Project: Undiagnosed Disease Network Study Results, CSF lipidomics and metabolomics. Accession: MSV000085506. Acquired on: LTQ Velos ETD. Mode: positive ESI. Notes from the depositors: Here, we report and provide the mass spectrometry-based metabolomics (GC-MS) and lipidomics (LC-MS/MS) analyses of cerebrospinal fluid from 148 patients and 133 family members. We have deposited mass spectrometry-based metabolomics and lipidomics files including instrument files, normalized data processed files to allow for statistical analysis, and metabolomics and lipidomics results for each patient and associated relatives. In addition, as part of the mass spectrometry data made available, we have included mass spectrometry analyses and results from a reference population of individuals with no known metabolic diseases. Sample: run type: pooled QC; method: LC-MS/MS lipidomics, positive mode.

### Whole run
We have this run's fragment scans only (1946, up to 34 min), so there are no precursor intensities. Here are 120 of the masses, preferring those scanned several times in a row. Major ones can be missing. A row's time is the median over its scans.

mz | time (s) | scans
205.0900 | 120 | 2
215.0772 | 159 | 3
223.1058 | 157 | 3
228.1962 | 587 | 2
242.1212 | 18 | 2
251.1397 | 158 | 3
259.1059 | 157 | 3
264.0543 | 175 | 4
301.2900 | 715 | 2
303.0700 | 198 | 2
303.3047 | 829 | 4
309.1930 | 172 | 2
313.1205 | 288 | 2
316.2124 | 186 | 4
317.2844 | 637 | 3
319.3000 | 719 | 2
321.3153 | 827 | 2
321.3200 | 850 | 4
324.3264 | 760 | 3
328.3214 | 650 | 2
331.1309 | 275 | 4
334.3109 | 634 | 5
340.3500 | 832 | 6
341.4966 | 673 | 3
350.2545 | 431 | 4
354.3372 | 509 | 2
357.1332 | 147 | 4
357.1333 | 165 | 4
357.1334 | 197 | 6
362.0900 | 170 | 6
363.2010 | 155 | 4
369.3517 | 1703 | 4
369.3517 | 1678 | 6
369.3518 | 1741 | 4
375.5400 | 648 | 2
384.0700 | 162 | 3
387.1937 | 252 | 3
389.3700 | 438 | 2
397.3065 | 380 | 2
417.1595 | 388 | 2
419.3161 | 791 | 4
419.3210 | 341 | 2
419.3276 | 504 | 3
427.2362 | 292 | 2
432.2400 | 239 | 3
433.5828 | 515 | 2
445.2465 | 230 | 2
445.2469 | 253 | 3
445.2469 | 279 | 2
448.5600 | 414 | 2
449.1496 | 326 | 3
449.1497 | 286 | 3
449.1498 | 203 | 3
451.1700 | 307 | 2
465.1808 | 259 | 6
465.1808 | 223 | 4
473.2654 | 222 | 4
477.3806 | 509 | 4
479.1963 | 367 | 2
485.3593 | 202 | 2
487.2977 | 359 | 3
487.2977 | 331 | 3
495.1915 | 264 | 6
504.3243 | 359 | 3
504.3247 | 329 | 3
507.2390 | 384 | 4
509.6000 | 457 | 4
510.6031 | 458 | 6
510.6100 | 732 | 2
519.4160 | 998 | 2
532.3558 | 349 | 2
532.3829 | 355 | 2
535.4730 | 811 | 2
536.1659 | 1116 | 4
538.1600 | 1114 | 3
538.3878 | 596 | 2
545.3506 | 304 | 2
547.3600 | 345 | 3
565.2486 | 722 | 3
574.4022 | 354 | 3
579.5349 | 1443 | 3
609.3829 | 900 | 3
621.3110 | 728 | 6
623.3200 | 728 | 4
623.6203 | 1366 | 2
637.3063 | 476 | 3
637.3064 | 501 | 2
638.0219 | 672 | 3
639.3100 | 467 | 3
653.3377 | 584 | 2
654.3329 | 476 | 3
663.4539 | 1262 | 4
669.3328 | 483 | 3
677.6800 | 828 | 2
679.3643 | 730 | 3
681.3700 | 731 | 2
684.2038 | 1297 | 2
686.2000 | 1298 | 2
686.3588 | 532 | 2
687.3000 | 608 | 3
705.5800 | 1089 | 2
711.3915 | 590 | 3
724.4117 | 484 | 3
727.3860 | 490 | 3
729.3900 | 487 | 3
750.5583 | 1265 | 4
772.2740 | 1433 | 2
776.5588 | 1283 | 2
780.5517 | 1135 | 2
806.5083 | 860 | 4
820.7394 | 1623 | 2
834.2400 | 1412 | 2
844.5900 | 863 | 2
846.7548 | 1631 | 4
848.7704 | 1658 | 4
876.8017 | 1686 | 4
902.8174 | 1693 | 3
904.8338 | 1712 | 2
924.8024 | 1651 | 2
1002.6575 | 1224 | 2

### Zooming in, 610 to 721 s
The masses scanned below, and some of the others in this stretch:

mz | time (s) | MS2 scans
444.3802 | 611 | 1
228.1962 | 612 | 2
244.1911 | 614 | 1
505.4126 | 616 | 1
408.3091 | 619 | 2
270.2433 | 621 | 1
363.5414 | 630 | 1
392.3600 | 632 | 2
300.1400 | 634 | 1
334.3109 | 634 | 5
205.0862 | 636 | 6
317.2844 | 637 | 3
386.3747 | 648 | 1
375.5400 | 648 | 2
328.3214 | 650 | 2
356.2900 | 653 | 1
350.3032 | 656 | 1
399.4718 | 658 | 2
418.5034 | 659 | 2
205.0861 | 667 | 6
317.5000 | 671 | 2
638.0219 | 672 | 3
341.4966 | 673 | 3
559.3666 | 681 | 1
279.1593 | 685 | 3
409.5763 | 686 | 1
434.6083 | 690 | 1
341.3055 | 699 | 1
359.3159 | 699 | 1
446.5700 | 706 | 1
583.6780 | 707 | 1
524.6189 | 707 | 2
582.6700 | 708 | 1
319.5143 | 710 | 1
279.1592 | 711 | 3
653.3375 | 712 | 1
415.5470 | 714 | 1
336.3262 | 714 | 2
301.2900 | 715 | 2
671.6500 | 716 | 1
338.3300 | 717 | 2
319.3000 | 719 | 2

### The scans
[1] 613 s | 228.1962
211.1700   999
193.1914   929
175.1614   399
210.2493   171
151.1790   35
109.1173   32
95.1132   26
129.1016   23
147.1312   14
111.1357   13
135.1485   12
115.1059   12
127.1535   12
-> Tentative composition C13H26NO2+. Much of the strong signal is not assigned to this ion.

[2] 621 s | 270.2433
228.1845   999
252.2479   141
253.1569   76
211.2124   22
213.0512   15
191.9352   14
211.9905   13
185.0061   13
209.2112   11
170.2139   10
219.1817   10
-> Tentative composition C16H32NO2+.

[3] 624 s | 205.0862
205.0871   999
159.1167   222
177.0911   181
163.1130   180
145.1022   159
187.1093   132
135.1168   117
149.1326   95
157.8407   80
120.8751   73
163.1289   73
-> Tentative composition C12H13O3+. This scan alone may not settle the call.

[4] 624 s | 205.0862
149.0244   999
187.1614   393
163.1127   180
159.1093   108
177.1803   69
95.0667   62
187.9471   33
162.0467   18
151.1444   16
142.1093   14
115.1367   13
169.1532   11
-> Composition C12H13O3+; not identified further. This scan alone may not settle the call. (p = 0.91).
Peak assignments: 149.0244 = C8H5O3+ (C4H8 lost)

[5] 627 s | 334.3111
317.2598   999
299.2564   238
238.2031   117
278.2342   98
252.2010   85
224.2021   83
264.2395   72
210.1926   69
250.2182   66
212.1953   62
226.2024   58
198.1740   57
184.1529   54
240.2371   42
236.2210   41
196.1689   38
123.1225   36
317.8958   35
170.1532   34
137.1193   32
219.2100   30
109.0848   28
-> Tentative composition C22H40NO+. This scan alone may not settle the call. Much of the strong signal is not assigned to this ion.

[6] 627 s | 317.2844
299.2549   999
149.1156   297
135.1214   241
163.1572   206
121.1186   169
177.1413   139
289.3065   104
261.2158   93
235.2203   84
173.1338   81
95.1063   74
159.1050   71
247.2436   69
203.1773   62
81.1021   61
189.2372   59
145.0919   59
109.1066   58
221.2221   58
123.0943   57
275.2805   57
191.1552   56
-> Tentative composition C22H37O+. This scan alone may not settle the call. Much of the strong signal is not assigned to this ion.

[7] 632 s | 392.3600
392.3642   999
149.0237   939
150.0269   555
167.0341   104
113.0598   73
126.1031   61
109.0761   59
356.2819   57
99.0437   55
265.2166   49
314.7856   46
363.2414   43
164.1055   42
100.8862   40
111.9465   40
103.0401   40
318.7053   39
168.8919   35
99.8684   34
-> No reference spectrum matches. No formula scored well. Small ions: 113.0598 C6H9O2+, 109.0761 C6H9N2+.

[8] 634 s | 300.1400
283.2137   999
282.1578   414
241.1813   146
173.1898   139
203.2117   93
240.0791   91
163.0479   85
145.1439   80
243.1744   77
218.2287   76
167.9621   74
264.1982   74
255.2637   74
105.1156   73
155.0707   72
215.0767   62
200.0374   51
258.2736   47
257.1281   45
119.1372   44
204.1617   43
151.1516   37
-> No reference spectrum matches. No formula scored well. Small ions: 155.0707 C8H11O3+.

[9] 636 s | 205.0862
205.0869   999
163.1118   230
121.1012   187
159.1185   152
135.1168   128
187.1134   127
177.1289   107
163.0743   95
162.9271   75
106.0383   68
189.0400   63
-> Tentative composition C12H13O3+. This scan alone may not settle the call.

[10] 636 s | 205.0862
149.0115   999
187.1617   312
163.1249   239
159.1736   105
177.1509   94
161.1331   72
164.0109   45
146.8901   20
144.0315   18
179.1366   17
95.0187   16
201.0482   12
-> Tentative composition C12H13O3+. This scan alone may not settle the call. Much of the strong signal is not assigned to this ion.

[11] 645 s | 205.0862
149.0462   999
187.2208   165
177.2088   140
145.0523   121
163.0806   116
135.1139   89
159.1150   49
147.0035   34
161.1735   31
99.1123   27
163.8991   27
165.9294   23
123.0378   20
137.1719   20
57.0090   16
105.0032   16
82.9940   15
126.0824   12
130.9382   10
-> Tentative composition C12H13O3+. This scan alone may not settle the call. Much of the strong signal is not assigned to this ion.

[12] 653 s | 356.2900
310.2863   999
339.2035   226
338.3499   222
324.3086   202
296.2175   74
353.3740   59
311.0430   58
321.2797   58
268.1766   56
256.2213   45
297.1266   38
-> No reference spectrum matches. Formula candidates: C19H38N3O3+ 0.18.

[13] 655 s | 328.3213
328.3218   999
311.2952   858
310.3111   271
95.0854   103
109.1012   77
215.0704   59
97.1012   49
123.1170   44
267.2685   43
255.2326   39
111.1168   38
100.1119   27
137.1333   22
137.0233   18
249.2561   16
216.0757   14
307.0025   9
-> [M+H]+ of C20H41NO2; probably NAE 18:0, CCCCCCCCCCCCCCCCCC(=O)NCCO or a near isomer. (p = 0.70).
Peak assignments: 328.3218 = precursor; 311.2952 = C20H39O2+ (NH3 lost); 310.3111 = C20H40NO+ (H2O lost); 267.2685 = C18H35O+ (C2H7NO lost); 255.2326 = C16H31O2+ (C4H11N lost); 123.1170 = C9H15+; 111.1168 = C8H15+; 109.1012 = C8H13+; 97.1012 = C7H13+; 95.0854 = C7H11+

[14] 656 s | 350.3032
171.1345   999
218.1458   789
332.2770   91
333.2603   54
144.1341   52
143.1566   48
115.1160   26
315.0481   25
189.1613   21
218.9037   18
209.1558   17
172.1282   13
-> Composition C20H41NNaO2+; not identified further. This ion alone may not settle the call.

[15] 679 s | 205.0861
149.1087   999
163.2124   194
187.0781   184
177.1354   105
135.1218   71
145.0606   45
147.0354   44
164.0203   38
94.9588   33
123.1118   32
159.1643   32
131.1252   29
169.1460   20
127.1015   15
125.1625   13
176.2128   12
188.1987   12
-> Tentative composition C12H13O3+. This scan alone may not settle the call. Much of the strong signal is not assigned to this ion.

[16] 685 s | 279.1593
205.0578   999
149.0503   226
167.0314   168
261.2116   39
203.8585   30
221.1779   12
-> Composition C16H23O4+; not identified further. This scan alone may not settle the call. Much of the strong signal is not assigned to this ion.

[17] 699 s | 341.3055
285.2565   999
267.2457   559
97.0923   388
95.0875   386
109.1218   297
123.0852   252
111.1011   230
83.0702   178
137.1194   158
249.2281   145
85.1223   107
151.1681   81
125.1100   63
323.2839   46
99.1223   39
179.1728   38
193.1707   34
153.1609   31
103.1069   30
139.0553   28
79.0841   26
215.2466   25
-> Tentative composition C21H41O3+. This scan alone may not settle the call.

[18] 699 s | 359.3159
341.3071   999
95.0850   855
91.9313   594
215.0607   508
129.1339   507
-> Likely the lipid MG 18:0 (C21H42O4, [M+H]+). (p = 0.81).
Peak assignments: 341.3071 = C21H41O3+ (H2O lost); 95.0850 = C7H11+

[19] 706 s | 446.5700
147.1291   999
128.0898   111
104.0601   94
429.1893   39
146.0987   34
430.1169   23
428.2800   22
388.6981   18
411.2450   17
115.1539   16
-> Likely siloxane background ion. This scan alone may not settle the call. (p = 0.93)

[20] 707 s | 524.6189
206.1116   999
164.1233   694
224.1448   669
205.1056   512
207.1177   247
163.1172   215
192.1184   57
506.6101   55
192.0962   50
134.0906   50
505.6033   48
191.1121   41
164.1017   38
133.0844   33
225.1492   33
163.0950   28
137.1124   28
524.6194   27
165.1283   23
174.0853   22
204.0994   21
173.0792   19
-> Likely inorganic or metal-containing ion. This scan alone may not settle the call. (p = 0.78)

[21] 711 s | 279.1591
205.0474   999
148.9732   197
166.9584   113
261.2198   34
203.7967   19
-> Tentative composition C16H23O4+. Much of the strong signal is not assigned to this ion.

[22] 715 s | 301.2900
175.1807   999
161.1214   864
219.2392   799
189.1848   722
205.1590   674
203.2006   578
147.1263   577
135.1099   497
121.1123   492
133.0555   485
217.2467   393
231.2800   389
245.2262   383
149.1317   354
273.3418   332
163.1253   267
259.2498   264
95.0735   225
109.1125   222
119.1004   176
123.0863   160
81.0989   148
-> Composition C22H37+; not identified further. This scan alone may not settle the call. Much of the strong signal is not assigned to this ion.

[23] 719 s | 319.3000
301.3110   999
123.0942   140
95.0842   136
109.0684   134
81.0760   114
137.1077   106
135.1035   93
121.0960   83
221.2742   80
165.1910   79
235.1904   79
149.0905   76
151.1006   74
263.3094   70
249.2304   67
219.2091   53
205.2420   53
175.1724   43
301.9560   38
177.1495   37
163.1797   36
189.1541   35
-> Composition C22H39O+; not identified further. This scan alone may not settle the call. Much of the strong signal is not assigned to this ion.

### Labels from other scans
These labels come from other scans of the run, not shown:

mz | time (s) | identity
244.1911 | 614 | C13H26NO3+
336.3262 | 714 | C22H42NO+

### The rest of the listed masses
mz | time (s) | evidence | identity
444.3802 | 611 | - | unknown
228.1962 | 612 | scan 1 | tentatively C13H26NO2+ (the spectrum may be mixed)
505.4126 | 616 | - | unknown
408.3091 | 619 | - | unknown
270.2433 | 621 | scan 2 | tentatively C16H32NO2+
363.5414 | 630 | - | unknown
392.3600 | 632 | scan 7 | unknown
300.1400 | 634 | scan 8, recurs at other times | unknown (perhaps background, or a peak's tail)
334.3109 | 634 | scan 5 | tentatively C22H40NO+ (the spectrum may be mixed)
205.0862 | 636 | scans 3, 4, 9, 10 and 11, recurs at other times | tentatively C12H13O3+ (perhaps background, or a peak's tail)
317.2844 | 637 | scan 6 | tentatively C22H37O+ (the spectrum may be mixed)
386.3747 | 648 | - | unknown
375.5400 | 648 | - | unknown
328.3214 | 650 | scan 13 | likely NAE 18:0 or an isomer, C20H41NO2 [M+H]+
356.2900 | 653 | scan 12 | unknown
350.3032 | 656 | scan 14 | probably C20H41NNaO2+
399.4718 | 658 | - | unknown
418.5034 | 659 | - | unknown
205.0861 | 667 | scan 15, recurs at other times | tentatively C12H13O3+ (the spectrum may be mixed) (perhaps background, or a peak's tail)
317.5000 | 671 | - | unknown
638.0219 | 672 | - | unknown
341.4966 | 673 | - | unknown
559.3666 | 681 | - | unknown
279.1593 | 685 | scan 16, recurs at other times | probably C16H23O4+ (the spectrum may be mixed) (perhaps background, or a peak's tail)
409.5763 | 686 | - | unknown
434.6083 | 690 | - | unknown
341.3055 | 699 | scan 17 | tentatively C21H41O3+
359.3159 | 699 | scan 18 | likely MG 18:0, C21H42O4 [M+H]+
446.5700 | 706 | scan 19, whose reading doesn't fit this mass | unknown
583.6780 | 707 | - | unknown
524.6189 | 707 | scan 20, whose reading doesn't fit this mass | unknown
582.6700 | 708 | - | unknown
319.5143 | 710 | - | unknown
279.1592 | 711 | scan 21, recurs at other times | tentatively C16H23O4+ (the spectrum may be mixed) (perhaps background, or a peak's tail)
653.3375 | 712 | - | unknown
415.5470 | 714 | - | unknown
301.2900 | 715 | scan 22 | probably C22H37+ (the spectrum may be mixed)
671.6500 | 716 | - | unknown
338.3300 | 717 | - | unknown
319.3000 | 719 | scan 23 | probably C22H39O+ (the spectrum may be mixed)